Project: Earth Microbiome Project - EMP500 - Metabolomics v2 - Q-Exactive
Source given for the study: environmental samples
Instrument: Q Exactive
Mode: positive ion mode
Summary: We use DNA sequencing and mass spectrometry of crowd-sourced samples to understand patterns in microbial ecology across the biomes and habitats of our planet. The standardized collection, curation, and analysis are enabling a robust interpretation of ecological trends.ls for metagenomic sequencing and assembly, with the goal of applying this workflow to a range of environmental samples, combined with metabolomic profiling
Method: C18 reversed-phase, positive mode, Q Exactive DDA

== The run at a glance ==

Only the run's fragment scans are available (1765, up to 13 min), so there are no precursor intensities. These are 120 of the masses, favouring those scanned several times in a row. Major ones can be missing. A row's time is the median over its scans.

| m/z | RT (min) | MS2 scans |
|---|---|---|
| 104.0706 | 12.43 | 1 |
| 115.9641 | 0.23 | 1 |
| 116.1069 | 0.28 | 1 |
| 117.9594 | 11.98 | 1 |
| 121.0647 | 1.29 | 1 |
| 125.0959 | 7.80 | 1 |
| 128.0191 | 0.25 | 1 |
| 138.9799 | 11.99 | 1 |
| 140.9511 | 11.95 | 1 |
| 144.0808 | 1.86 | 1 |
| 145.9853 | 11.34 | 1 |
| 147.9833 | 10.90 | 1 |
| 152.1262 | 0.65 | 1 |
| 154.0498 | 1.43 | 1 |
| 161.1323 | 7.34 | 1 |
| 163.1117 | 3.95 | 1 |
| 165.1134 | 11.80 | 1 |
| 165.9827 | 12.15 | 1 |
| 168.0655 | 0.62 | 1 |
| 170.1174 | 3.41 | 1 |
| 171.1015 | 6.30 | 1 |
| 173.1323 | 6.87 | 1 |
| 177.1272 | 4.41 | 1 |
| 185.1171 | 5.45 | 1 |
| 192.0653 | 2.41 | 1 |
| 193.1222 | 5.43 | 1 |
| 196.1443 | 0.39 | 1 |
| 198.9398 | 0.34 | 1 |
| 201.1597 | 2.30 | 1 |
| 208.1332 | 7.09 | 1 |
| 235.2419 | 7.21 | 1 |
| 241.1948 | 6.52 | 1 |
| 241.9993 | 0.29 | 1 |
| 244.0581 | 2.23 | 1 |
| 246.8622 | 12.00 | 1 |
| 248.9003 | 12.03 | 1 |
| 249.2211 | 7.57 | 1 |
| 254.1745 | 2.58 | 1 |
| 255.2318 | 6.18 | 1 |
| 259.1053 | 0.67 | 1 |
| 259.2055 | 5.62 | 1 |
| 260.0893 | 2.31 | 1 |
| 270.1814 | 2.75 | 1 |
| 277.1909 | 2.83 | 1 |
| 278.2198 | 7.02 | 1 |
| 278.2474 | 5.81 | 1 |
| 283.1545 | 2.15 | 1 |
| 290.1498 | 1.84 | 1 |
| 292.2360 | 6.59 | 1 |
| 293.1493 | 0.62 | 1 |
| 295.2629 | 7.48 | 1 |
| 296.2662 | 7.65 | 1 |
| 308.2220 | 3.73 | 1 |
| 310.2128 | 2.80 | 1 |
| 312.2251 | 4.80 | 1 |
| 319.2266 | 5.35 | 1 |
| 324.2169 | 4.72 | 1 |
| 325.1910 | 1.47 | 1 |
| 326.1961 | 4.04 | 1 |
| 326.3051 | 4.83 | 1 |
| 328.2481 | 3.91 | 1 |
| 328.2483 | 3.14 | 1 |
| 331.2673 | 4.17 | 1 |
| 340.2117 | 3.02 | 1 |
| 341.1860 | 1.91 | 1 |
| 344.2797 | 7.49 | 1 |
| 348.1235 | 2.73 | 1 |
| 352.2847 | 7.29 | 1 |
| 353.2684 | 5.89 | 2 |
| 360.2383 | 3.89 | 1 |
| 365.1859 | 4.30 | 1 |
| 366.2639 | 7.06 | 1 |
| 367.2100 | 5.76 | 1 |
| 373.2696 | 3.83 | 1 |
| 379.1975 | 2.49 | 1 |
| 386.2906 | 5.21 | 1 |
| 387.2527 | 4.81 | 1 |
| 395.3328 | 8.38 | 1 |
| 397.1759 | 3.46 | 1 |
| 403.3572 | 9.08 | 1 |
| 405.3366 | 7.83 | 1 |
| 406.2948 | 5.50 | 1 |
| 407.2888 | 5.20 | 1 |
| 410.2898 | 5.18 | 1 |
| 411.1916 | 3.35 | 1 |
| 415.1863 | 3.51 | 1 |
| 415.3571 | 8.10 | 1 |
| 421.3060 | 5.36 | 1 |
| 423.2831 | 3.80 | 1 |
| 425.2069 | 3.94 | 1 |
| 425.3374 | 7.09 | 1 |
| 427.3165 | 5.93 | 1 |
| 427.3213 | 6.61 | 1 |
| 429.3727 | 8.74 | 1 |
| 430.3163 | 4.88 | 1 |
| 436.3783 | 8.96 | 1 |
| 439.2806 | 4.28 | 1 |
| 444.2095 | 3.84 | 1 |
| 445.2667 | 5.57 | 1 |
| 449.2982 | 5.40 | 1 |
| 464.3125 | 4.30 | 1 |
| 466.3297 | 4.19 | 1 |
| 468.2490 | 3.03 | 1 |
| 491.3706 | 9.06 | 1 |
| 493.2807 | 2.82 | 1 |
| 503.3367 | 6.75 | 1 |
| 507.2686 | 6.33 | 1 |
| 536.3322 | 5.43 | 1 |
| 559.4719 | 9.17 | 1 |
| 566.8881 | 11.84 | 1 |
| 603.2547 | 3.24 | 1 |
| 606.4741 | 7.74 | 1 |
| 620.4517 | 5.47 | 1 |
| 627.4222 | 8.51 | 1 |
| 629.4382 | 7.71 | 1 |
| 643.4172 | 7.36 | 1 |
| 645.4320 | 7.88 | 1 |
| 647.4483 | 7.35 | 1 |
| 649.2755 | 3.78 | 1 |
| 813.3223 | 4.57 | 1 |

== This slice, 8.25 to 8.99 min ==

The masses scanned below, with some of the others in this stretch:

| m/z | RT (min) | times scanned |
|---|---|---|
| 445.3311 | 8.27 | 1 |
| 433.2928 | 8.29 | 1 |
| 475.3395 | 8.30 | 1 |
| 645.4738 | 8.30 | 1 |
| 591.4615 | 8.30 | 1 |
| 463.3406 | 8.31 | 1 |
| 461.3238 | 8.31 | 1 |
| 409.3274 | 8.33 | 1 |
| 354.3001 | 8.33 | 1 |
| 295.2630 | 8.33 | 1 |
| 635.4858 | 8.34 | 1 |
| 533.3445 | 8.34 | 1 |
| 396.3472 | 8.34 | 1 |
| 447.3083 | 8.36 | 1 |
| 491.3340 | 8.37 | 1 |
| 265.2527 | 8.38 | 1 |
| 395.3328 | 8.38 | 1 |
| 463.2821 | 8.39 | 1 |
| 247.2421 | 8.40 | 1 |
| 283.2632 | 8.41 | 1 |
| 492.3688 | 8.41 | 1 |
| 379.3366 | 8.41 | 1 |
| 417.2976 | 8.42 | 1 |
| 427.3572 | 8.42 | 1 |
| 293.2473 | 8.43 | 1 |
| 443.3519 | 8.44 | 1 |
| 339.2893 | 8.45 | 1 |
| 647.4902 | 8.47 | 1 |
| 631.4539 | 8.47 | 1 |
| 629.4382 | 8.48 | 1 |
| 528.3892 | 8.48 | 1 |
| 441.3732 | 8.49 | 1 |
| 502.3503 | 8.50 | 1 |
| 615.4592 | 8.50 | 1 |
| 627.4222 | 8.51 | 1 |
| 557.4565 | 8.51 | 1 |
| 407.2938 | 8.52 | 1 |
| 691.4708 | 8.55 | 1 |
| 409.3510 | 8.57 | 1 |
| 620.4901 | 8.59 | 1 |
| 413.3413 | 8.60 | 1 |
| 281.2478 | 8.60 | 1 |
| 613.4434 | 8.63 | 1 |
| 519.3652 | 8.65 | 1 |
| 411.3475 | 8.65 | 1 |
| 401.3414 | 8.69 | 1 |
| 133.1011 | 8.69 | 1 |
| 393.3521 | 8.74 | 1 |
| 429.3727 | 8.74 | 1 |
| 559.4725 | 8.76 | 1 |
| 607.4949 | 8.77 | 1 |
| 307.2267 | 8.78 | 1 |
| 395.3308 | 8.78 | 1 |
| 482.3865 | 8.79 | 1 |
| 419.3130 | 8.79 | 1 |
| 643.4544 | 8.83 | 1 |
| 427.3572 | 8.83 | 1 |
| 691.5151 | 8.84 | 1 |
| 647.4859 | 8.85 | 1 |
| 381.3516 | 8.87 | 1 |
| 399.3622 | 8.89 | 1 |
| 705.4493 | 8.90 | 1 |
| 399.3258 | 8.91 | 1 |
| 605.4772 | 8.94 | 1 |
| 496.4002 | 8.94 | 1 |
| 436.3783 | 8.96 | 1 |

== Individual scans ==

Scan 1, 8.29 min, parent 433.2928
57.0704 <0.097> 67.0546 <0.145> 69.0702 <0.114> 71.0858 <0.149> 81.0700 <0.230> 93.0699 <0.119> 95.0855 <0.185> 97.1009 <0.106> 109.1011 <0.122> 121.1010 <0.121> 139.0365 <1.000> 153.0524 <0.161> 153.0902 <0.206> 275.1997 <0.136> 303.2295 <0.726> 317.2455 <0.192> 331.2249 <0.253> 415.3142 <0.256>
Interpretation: Low-mass fragments fit 109.1011 C8H13+, 97.1009 C7H13+, 95.0855 C7H11+, 93.0699 C7H9+, 81.0700 C6H9+, 71.0858 C5H11+, 69.0702 C5H9+, 67.0546 C5H7+, 57.0704 C4H9+. No formula scored well. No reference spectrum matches.

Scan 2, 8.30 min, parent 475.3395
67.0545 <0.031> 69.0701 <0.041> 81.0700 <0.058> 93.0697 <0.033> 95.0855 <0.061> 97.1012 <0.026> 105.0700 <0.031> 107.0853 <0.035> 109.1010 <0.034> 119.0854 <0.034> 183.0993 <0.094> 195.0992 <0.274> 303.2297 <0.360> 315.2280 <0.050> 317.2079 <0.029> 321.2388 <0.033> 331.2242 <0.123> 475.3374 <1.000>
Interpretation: Ion C27H48NaO5+, likely [M+Na]+ of C27H48O5; structure open.
Annotated peaks: 67.0545: C5H7+; 69.0701: C5H9+; 81.0700: C6H9+; 93.0697: C7H9+; 95.0855: C7H11+; 97.1012: C7H13+; 105.0700: C8H9+; 107.0853: C8H11+; 109.1010: C8H13+; 119.0854: C9H11+; 183.0993: C8H16NaO3+; 195.0992: C9H16NaO3+; 303.2297: C18H32NaO2+; 317.2079: C18H30NaO3+; 321.2388: C18H34NaO3+; 331.2242: C19H32NaO3+; 475.3374: precursor

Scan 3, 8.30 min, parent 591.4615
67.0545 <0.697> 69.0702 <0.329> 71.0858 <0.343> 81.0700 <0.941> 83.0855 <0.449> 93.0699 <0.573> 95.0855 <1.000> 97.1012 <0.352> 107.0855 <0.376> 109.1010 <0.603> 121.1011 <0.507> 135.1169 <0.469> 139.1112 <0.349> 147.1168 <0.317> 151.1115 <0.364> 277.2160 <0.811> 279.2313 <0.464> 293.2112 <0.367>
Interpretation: Composition C36H63O6+; not identified further.
Annotated peaks: 67.0545: C5H7+; 69.0702: C5H9+; 71.0858: C5H11+; 81.0700: C6H9+; 83.0855: C6H11+; 93.0699: C7H9+; 95.0855: C7H11+; 97.1012: C7H13+; 107.0855: C8H11+; 109.1010: C8H13+; 139.1112: C9H15O+; 147.1168: C11H15+; 151.1115: C10H15O+; 277.2160: C18H29O2+; 279.2313: C18H31O2+; 293.2112: C18H29O3+

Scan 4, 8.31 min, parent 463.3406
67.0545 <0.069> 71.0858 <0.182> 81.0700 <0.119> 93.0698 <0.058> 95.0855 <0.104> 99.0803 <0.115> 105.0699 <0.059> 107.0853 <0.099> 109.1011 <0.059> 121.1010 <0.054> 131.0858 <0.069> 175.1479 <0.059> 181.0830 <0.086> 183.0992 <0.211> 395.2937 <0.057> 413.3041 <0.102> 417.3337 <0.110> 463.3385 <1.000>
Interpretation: Low-mass fragments fit 131.0858 C10H11+, 109.1011 C8H13+, 107.0853 C8H11+, 105.0699 C8H9+, 99.0803 C6H11O+, 95.0855 C7H11+, 93.0698 C7H9+, 81.0700 C6H9+, 71.0858 C5H11+, 67.0545 C5H7+. No formula scored well. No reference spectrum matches.

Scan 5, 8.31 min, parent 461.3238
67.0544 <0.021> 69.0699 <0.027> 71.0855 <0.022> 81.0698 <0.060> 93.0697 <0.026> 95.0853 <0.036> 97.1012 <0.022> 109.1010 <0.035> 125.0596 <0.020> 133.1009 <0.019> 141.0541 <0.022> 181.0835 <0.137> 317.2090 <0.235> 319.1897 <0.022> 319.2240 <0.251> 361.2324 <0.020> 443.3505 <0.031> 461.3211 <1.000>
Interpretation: Tentative composition C26H46NaO5+. This scan alone may not settle the call.
Annotated peaks: 67.0544: C5H7+; 69.0699: C5H9+; 71.0855: C5H11+; 81.0698: C6H9+; 93.0697: C7H9+; 95.0853: C7H11+; 97.1012: C7H13+; 109.1010: C8H13+; 125.0596: C7H9O2+; 141.0541: C7H9O3+; 181.0835: C8H14NaO3+; 317.2090: C18H30NaO3+; 319.2240: C18H32NaO3+; 461.3211: precursor

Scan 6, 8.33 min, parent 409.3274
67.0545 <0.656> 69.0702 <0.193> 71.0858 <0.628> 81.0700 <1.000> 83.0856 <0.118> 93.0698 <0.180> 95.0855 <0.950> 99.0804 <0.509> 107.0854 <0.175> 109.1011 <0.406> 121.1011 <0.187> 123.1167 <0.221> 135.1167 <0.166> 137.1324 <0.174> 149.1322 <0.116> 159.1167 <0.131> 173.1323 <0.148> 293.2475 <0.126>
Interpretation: Low-mass fragments fit 173.1323 C13H17+, 159.1167 C12H15+, 149.1322 C11H17+, 137.1324 C10H17+, 123.1167 C9H15+, 109.1011 C8H13+, 107.0854 C8H11+, 99.0804 C6H11O+, 95.0855 C7H11+, 93.0698 C7H9+, 83.0856 C6H11+, 81.0700 C6H9+, 71.0858 C5H11+, 69.0702 C5H9+, 67.0545 C5H7+. No formula scored well. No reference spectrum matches.

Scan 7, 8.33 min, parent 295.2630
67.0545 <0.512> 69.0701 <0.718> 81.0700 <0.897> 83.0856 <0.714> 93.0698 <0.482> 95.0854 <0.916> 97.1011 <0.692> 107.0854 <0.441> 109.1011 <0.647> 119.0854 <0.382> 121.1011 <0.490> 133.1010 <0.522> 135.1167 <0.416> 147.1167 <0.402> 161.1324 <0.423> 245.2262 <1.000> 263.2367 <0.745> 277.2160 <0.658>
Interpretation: A weak lead: FA 18:1;O methyl ester, C19H36O3, [M+H-H2O]+.
Annotated peaks: 67.0545: C5H7+; 69.0701: C5H9+; 81.0700: C6H9+; 83.0856: C6H11+; 93.0698: C7H9+; 95.0854: C7H11+; 97.1011: C7H13+; 107.0854: C8H11+; 109.1011: C8H13+; 119.0854: C9H11+; 147.1167: C11H15+; 161.1324: C12H17+; 245.2262: C18H29+; 263.2367: C18H31O+ loss of CH4O

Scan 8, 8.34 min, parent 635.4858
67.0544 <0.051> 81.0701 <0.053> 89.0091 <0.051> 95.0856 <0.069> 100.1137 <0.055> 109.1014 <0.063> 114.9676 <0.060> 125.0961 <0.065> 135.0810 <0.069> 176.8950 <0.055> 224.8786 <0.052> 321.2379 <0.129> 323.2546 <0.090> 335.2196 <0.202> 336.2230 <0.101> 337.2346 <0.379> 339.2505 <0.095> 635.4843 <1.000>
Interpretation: Tentative composition C36H68NaO7+.
Annotated peaks: 67.0544: C5H7+; 81.0701: C6H9+; 95.0856: C7H11+; 109.1014: C8H13+; 125.0961: C8H13O+; 135.0810: C9H11O+; 323.2546: C18H36NaO3+; 335.2196: C18H32NaO4+; 337.2346: C18H34NaO4+; 339.2505: C18H36NaO4+; 635.4843: precursor

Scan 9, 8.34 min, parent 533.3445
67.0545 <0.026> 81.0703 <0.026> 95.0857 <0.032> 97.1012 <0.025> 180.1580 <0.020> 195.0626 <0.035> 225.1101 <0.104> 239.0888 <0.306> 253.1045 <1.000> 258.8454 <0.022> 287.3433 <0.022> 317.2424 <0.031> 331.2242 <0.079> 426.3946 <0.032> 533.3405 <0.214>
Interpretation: Tentative composition C29H50NaO7+. This scan alone may not settle the call.
Annotated peaks: 225.1101: C10H18NaO4+; 239.0888: C10H16NaO5+; 253.1045: C11H18NaO5+; 331.2242: C19H32NaO3+; 533.3405: precursor

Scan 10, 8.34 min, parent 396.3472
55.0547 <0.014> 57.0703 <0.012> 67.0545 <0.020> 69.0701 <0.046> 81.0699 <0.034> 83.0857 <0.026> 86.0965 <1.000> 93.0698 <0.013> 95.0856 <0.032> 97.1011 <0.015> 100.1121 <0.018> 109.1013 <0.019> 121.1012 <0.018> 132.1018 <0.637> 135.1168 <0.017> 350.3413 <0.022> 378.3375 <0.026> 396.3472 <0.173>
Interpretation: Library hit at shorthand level: FA 18:1 amide of leucine | C24H45NO3 | [M+H]+. Belongs to N-acyl amide.
Annotated peaks: 55.0547: C4H7+; 57.0703: C4H9+; 67.0545: C5H7+; 69.0701: C5H9+; 81.0699: C6H9+; 83.0857: C6H11+; 86.0965: C5H12N+; 93.0698: C7H9+; 95.0856: C7H11+; 97.1011: C7H13+; 109.1013: C8H13+; 132.1018: C6H14NO2+; 396.3472: precursor

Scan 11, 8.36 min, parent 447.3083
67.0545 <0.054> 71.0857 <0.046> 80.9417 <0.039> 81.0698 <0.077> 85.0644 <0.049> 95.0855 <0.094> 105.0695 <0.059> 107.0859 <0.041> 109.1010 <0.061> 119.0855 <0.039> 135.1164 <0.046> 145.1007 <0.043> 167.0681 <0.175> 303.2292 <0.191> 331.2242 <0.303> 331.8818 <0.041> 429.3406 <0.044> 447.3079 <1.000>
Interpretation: Tentative composition C25H44NaO5+. This scan alone may not settle the call.
Annotated peaks: 67.0545: C5H7+; 71.0857: C5H11+; 81.0698: C6H9+; 85.0644: C5H9O+; 95.0855: C7H11+; 105.0695: C8H9+; 107.0859: C8H11+; 109.1010: C8H13+; 119.0855: C9H11+; 145.1007: C11H13+; 167.0681: C7H12NaO3+; 303.2292: C18H32NaO2+; 331.2242: C19H32NaO3+; 447.3079: precursor

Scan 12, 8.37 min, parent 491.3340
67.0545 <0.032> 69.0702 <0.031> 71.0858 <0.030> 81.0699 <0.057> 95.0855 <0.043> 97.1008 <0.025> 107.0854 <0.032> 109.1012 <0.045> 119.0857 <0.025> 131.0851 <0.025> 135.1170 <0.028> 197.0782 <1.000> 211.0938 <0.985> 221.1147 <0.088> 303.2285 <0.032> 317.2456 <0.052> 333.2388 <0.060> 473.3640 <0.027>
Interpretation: Tentative composition C27H48NaO6+. Another ion of the same compound would help confirm this.
Annotated peaks: 81.0699: C6H9+; 95.0855: C7H11+; 109.1012: C8H13+; 197.0782: C8H14NaO4+; 211.0938: C9H16NaO4+; 221.1147: C11H18NaO3+; 317.2456: C19H34NaO2+; 333.2388: C19H34NaO3+

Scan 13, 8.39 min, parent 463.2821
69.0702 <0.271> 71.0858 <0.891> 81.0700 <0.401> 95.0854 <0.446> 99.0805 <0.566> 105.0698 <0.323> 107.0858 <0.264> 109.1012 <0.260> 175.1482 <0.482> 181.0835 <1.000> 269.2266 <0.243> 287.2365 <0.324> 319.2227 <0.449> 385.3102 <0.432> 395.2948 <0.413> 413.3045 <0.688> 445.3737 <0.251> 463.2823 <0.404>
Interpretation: Tentative composition C25H44KO5+. Another ion of the same compound would help confirm this.
Annotated peaks: 69.0702: C5H9+; 71.0858: C5H11+; 81.0700: C6H9+; 95.0854: C7H11+; 99.0805: C6H11O+; 105.0698: C8H9+; 107.0858: C8H11+; 109.1012: C8H13+; 175.1482: C13H19+; 287.2365: C20H31O+; 463.2823: precursor

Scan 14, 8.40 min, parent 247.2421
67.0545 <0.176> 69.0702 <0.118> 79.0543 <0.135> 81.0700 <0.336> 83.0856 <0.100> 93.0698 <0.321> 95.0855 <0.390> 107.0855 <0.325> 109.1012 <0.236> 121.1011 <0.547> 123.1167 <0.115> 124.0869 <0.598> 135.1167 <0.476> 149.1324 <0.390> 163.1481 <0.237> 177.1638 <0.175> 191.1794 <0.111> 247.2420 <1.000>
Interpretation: Composition C18H31+; not identified further.
Annotated peaks: 67.0545: C5H7+; 69.0702: C5H9+; 79.0543: C6H7+; 81.0700: C6H9+; 83.0856: C6H11+; 93.0698: C7H9+; 95.0855: C7H11+; 107.0855: C8H11+; 109.1012: C8H13+; 123.1167: C9H15+; 149.1324: C11H17+ loss of C7H14; 163.1481: C12H19+ loss of C6H12; 177.1638: C13H21+ loss of C5H10; 191.1794: C14H23+ loss of C4H8; 247.2420: precursor

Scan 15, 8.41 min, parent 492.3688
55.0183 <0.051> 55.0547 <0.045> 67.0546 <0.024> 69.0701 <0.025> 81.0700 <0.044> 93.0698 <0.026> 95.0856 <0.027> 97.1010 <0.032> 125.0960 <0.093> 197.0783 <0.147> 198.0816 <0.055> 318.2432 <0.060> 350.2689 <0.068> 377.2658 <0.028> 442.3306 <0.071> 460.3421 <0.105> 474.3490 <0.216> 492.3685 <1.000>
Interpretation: Mass differences fit CH4O to 460.3421. Low-mass fragments fit 125.0960 C8H13O+, 97.1010 C7H13+, 95.0856 C7H11+, 93.0698 C7H9+, 81.0700 C6H9+, 69.0701 C5H9+, 67.0546 C5H7+, 55.0547 C4H7+, 55.0183 C3H3O+. No formula scored well. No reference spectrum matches.

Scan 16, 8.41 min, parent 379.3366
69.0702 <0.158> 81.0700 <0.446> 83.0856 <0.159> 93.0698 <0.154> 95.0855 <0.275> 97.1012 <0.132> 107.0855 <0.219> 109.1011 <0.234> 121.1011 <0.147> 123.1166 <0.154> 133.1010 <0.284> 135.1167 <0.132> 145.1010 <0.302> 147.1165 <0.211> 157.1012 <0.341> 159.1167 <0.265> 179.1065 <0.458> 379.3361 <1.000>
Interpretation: Composition C28H43+; not identified further. Class: Steroids and steroid derivatives.
Annotated peaks: 69.0702: C5H9+; 81.0700: C6H9+; 83.0856: C6H11+; 93.0698: C7H9+; 95.0855: C7H11+; 97.1012: C7H13+; 107.0855: C8H11+; 109.1011: C8H13+; 123.1166: C9H15+; 145.1010: C11H13+; 147.1165: C11H15+; 157.1012: C12H13+; 159.1167: C12H15+; 379.3361: precursor

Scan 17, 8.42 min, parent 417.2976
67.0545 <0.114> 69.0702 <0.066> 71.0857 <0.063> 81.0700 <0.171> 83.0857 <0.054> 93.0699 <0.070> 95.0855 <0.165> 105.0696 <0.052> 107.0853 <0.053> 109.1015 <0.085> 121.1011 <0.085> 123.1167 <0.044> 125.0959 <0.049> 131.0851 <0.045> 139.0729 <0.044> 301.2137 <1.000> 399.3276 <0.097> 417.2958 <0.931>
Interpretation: Tentatively 8-hexanoyloxyoctadeca-9,12-dienoic acid, CCCCCC=CCC=CC(CCCCCCC(=O)O)OC(=O)CCCCC or a related isomer (C24H42O4, [M+Na]+).
Possible structures for C24H42O4 [M+Na]+ (probability): 8-hexanoyloxyoctadeca-9,12-dienoic acid, CCCCCC=CCC=CC(CCCCCCC(=O)O)OC(=O)CCCCC 0.36; none of these 0.64
Annotated peaks: 67.0545: C5H7+; 69.0702: C5H9+; 71.0857: C5H11+; 81.0700: C6H9+; 83.0857: C6H11+; 93.0699: C7H9+; 95.0855: C7H11+; 105.0696: C8H9+; 107.0853: C8H11+; 109.1015: C8H13+; 123.1167: C9H15+; 125.0959: C8H13O+; 131.0851: C10H11+; 139.0729: C6H12NaO2+; 301.2137: C18H30NaO2+; 417.2958: precursor

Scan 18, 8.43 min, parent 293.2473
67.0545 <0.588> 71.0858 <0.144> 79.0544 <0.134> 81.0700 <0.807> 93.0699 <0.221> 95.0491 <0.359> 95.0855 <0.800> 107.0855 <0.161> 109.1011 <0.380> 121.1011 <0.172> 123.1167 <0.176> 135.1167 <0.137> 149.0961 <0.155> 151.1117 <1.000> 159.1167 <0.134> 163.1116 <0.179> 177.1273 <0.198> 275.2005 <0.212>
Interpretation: A weak lead: FA 18:3 methyl ester, C19H32O2, [M+H]+.
Annotated peaks: 67.0545: C5H7+; 71.0858: C5H11+; 79.0544: C6H7+; 81.0700: C6H9+; 93.0699: C7H9+; 95.0491: C6H7O+; 95.0855: C7H11+; 107.0855: C8H11+; 109.1011: C8H13+; 123.1167: C9H15+; 149.0961: C10H13O+; 151.1117: C10H15O+; 159.1167: C12H15+; 163.1116: C11H15O+; 177.1273: C12H17O+

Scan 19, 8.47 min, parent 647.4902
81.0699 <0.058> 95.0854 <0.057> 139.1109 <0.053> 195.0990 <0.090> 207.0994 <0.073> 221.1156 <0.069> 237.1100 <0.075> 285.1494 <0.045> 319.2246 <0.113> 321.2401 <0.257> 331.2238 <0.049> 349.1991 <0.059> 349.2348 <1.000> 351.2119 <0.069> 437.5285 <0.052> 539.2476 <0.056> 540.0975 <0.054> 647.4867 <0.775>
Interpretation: Low-mass fragments fit 95.0854 C7H11+, 81.0699 C6H9+. No formula scored well. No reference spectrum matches.

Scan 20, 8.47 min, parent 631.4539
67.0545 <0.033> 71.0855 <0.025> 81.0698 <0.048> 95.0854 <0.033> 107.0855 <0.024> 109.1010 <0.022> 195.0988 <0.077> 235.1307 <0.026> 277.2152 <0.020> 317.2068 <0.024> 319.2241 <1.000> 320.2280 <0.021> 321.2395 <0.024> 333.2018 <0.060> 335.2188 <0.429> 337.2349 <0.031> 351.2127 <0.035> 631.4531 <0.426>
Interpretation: Ion C36H64NaO7+, likely [M+Na]+ of C36H64O7; structure open.
Annotated peaks: 81.0698: C6H9+; 195.0988: C9H16NaO3+; 319.2241: C18H32NaO3+; 335.2188: C18H32NaO4+; 631.4531: precursor

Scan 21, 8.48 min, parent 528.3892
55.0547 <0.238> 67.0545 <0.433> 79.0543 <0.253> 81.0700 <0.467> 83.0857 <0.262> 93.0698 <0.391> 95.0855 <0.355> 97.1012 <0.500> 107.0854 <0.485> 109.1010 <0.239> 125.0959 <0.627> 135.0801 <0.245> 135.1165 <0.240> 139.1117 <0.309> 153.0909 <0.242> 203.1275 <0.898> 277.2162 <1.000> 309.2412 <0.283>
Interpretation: Ion C29H54NO7+, likely [M+NH4]+ of C29H50O7; structure open. Class: Fatty Acyls.
Annotated peaks: 55.0547: C4H7+; 67.0545: C5H7+; 79.0543: C6H7+; 81.0700: C6H9+; 83.0857: C6H11+; 93.0698: C7H9+; 95.0855: C7H11+; 97.1012: C7H13+; 107.0854: C8H11+; 109.1010: C8H13+; 125.0959: C8H13O+; 135.0801: C9H11O+; 139.1117: C9H15O+; 153.0909: C9H13O2+; 203.1275: C10H19O4+; 277.2162: C18H29O2+; 309.2412: C19H33O3+

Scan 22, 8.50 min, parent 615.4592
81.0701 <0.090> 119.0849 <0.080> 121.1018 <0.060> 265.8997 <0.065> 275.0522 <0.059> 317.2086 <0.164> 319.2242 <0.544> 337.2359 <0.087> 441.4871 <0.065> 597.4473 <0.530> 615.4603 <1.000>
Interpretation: Composition C36H64NaO6+; not identified further.
Annotated peaks: 81.0701: C6H9+; 119.0849: C9H11+; 317.2086: C18H30NaO3+; 319.2242: C18H32NaO3+; 597.4473: C36H62NaO5+ loss of H2O; 615.4603: precursor

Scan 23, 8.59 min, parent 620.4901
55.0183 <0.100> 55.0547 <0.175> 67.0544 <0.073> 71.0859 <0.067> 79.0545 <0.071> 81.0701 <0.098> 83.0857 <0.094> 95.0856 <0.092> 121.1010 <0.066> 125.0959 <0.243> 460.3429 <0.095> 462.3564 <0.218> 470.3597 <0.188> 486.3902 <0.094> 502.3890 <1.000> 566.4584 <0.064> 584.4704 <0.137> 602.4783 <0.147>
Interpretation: Mass differences fit H2O to 602.4783. Ranked ion formulas (unconfirmed): C37H66NO6+ 0.78. If right, neutral C37H65NO6, [M+H]+. Assuming C37H66NO6+: peaks explained: 602.4783 C37H64NO5+, 502.3890 C31H52NO4+, 462.3564 C28H48NO4+, 460.3429 C28H46NO4+, 125.0959 C8H13O+, 95.0856 C7H11+, 83.0857 C6H11+, 81.0701 C6H9+, 79.0545 C6H7+, 71.0859 C5H11+, 67.0544 C5H7+, 55.0547 C4H7+, 55.0183 C3H3O+. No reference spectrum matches.

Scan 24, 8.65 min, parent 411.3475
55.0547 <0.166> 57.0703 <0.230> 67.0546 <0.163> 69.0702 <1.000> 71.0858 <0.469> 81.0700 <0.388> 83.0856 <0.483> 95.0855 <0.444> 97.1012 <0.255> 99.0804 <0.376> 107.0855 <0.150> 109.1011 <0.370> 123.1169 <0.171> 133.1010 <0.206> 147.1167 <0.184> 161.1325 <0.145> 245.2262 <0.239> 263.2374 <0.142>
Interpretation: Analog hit: MG 24:1 | [M+H]+ | delta -30.0470 | -C2H6. Ion C25H47O4+, neutral C25H46O4. Treat the relationship as a lead only.
Annotated peaks: 55.0547: C4H7+; 57.0703: C4H9+; 67.0546: C5H7+; 69.0702: C5H9+; 71.0858: C5H11+; 81.0700: C6H9+; 83.0856: C6H11+; 95.0855: C7H11+; 97.1012: C7H13+; 107.0855: C8H11+; 109.1011: C8H13+; 123.1169: C9H15+; 147.1167: C11H15+; 161.1325: C12H17+

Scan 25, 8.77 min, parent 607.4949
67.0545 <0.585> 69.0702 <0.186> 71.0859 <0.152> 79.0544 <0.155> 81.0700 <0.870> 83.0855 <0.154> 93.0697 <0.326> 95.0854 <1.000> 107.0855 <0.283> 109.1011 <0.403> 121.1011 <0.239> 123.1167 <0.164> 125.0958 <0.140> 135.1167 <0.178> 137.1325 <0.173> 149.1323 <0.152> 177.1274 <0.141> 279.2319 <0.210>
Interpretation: Tentative composition C37H67O6+.
Annotated peaks: 67.0545: C5H7+; 69.0702: C5H9+; 71.0859: C5H11+; 79.0544: C6H7+; 81.0700: C6H9+; 83.0855: C6H11+; 93.0697: C7H9+; 95.0854: C7H11+; 107.0855: C8H11+; 109.1011: C8H13+; 123.1167: C9H15+; 125.0958: C8H13O+; 137.1325: C10H17+; 149.1323: C11H17+; 177.1274: C12H17O+; 279.2319: C18H31O2+

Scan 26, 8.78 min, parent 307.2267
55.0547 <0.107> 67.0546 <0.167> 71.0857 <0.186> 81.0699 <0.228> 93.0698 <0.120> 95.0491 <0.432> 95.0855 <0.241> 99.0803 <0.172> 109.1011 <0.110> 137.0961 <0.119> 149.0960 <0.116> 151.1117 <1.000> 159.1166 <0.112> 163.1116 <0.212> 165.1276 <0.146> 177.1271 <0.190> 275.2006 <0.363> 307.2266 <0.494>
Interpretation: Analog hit: FA 18:3;O2 | [M+H-H2O]+ | delta +14.0157 | +CH2. Ion formula C19H31O3+. Suggests one more CH2 (methylated form or homolog). Treat the relationship as a lead only.
Annotated peaks: 55.0547: C4H7+; 67.0546: C5H7+; 71.0857: C5H11+; 81.0699: C6H9+; 93.0698: C7H9+; 95.0491: C6H7O+; 95.0855: C7H11+; 99.0803: C6H11O+; 109.1011: C8H13+; 137.0961: C9H13O+; 149.0960: C10H13O+; 151.1117: C10H15O+; 159.1166: C12H15+; 163.1116: C11H15O+; 165.1276: C11H17O+; 177.1271: C12H17O+; 275.2006: C18H27O2+ loss of CH4O; 307.2266: precursor

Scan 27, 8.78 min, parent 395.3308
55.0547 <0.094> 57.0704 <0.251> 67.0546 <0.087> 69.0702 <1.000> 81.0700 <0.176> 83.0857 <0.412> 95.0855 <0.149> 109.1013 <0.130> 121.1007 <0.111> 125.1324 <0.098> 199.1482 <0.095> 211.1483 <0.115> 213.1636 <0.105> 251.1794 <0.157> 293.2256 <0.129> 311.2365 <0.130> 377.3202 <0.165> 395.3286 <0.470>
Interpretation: Composition C28H43O+; not identified further. Class: Steroids and steroid derivatives.
Annotated peaks: 55.0547: C4H7+; 57.0704: C4H9+; 67.0546: C5H7+; 69.0702: C5H9+; 81.0700: C6H9+; 83.0857: C6H11+; 95.0855: C7H11+; 109.1013: C8H13+; 125.1324: C9H17+; 199.1482: C15H19+; 211.1483: C16H19+; 213.1636: C16H21+; 251.1794: C19H23+; 293.2256: C22H29+; 311.2365: C22H31O+ loss of C6H12; 377.3202: C28H41+ loss of H2O; 395.3286: precursor

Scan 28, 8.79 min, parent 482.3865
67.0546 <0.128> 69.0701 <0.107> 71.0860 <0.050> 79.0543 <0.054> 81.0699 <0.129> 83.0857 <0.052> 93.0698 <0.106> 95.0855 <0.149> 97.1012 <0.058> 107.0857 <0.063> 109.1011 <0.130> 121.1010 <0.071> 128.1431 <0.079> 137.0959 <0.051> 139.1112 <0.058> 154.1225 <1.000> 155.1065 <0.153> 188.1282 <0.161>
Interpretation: Low-mass fragments fit 155.1065 C9H15O2+, 154.1225 C9H16NO+, 139.1112 C9H15O+, 137.0959 C9H13O+, 128.1431 C8H18N+, 109.1011 C8H13+, 107.0857 C8H11+, 97.1012 C7H13+, 95.0855 C7H11+, 93.0698 C7H9+, 83.0857 C6H11+, 81.0699 C6H9+, 79.0543 C6H7+, 71.0860 C5H11+, 69.0701 C5H9+, 67.0546 C5H7+. No formula scored well. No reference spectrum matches.

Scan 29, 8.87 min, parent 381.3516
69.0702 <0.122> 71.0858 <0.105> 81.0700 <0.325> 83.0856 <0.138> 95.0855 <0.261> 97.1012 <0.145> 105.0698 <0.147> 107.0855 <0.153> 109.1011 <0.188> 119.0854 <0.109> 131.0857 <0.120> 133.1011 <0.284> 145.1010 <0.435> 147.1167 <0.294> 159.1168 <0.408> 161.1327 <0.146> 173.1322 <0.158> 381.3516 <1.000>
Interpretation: Composition C28H45+; not identified further. Class: Steroids and steroid derivatives.
Annotated peaks: 69.0702: C5H9+; 71.0858: C5H11+; 81.0700: C6H9+; 83.0856: C6H11+; 95.0855: C7H11+; 97.1012: C7H13+; 105.0698: C8H9+; 107.0855: C8H11+; 109.1011: C8H13+; 119.0854: C9H11+; 131.0857: C10H11+; 145.1010: C11H13+; 147.1167: C11H15+; 159.1168: C12H15+; 161.1327: C12H17+; 173.1322: C13H17+; 381.3516: precursor

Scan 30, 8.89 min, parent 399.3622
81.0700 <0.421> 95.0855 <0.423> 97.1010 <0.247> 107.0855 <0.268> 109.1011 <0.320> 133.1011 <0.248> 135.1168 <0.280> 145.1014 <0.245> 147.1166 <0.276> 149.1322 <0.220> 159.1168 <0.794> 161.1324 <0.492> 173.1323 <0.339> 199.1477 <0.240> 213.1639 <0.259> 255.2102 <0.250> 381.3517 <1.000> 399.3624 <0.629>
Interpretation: Composition C28H47O+; not identified further. Class: Steroids and steroid derivatives.
Possible structures (probability): ergosta-5,7-dien-3betabeta-ol, CC(C)C(C)CCC(C)C1CCC2C3=CC=C4CC(O)CCC4(C)C3CCC21C as [M+H]+ 0.09; CC(C)C(C)CCC(C)C1CCC2C3C(O)C(O)C4CC(O)CCC4(C)C3CCC12C as [M+H-2H2O]+ (in silico) 0.03; none of these 0.88
Annotated peaks: 81.0700: C6H9+; 95.0855: C7H11+; 97.1010: C7H13+; 107.0855: C8H11+; 109.1011: C8H13+; 145.1014: C11H13+; 147.1166: C11H15+; 149.1322: C11H17+; 159.1168: C12H15+; 161.1324: C12H17+; 173.1323: C13H17+; 199.1477: C15H19+; 213.1639: C16H21+; 255.2102: C19H27+; 381.3517: C28H45+ loss of H2O; 399.3624: precursor

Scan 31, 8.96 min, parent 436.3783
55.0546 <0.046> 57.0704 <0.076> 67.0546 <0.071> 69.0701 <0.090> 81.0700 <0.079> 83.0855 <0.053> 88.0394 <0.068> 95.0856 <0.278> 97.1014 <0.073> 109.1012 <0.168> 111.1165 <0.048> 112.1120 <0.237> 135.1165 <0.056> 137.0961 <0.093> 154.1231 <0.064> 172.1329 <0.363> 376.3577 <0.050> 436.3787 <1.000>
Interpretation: Composition C27H50NO3+; not identified further.
Annotated peaks: 55.0546: C4H7+; 57.0704: C4H9+; 67.0546: C5H7+; 69.0701: C5H9+; 81.0700: C6H9+; 83.0855: C6H11+; 88.0394: C3H6NO2+; 95.0856: C7H11+; 97.1014: C7H13+; 109.1012: C8H13+; 111.1165: C8H15+; 112.1120: C7H14N+; 137.0961: C9H13O+; 154.1231: C9H16NO+; 172.1329: C9H18NO2+; 376.3577: C25H46NO+ loss of C2H4O2; 436.3787: precursor

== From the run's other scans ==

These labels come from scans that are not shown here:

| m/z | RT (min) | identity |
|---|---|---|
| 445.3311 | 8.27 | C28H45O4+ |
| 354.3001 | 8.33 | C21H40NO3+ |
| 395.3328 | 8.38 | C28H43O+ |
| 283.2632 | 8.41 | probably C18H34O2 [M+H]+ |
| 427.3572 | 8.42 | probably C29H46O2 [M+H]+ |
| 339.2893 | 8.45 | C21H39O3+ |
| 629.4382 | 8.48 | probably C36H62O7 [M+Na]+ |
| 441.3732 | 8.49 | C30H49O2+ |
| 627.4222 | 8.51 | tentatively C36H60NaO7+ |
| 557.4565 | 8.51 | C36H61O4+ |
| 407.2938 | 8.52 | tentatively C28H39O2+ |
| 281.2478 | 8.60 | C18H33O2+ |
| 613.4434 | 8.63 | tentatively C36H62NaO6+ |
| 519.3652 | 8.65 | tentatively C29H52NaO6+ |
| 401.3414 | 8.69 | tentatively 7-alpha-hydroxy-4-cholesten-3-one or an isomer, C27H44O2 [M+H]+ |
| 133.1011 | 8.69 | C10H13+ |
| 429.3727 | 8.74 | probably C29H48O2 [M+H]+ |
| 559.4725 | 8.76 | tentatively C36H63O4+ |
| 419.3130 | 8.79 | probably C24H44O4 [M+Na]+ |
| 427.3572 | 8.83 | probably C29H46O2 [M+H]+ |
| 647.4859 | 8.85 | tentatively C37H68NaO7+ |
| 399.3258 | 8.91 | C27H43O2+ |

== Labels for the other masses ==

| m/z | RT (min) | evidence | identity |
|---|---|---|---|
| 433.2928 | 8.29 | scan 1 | not assigned |
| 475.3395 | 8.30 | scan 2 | probably C27H48O5 [M+Na]+ |
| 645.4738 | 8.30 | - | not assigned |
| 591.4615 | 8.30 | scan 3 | C36H63O6+ |
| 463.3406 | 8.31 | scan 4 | not assigned |
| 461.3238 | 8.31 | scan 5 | tentatively C26H46NaO5+ |
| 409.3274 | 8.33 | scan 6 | not assigned |
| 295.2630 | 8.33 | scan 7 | tentatively FA 18:1;O methyl ester, C19H36O3 [M+H-H2O]+ |
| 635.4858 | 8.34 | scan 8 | tentatively C36H68NaO7+ |
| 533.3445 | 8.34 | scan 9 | tentatively C29H50NaO7+ |
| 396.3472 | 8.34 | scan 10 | putatively FA 18:1 amide of leucine, C24H45NO3 [M+H]+ |
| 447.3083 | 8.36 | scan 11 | tentatively C25H44NaO5+ |
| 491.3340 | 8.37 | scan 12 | tentatively C27H48NaO6+ |
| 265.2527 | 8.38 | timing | probably [M+H-H2O]+ of the molecule that gives 283.2632 (C18H34O2) |
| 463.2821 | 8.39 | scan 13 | tentatively C25H44KO5+ |
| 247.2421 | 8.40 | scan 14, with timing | probably [M+H-2H2O]+ of the molecule that gives 283.2632 (C18H34O2) |
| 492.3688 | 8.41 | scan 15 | not assigned |
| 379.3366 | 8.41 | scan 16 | C28H43+ |
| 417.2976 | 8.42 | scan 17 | tentatively 8-hexanoyloxyoctadeca-9,12-dienoic acid or an isomer, C24H42O4 [M+Na]+ |
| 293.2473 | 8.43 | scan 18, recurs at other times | tentatively FA 18:3 methyl ester, C19H32O2 [M+H]+ (perhaps background, or a peak's tail) |
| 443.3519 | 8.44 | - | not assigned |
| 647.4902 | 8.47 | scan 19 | not assigned |
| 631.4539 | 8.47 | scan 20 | probably C36H64O7 [M+Na]+ |
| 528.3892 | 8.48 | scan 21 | probably C29H50O7 [M+NH4]+ |
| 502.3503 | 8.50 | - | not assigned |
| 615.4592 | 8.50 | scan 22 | C36H64NaO6+ |
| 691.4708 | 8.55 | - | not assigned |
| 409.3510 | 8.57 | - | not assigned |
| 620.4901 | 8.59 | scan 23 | not assigned |
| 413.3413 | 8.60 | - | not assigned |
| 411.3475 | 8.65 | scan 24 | probably C25H46O4 [M+H]+ |
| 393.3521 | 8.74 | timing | probably [M+H-2H2O]+ of the molecule that gives 429.3727 (C29H48O2) |
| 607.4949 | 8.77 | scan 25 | tentatively C37H67O6+ |
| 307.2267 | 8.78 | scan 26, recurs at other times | C19H31O3+ (perhaps background, or a peak's tail) |
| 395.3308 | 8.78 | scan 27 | C28H43O+ |
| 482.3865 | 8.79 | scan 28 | not assigned |
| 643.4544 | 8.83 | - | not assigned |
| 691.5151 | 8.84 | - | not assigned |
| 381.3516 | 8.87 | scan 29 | C28H45+ |
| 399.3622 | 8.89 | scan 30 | C28H47O+ |
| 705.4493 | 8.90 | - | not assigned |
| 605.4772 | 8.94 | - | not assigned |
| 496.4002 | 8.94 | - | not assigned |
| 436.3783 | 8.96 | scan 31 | C27H50NO3+ |

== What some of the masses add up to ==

- At 8.41 min, 3 masses probably come from one molecule, C18H34O2: 283.2632 [M+H]+, 265.2527 [M+H-H2O]+ and 247.2421 [M+H-2H2O]+.
- At 8.74 min, 2 masses probably come from one molecule, C29H48O2: 429.3727 [M+H]+ and 393.3521 [M+H-2H2O]+.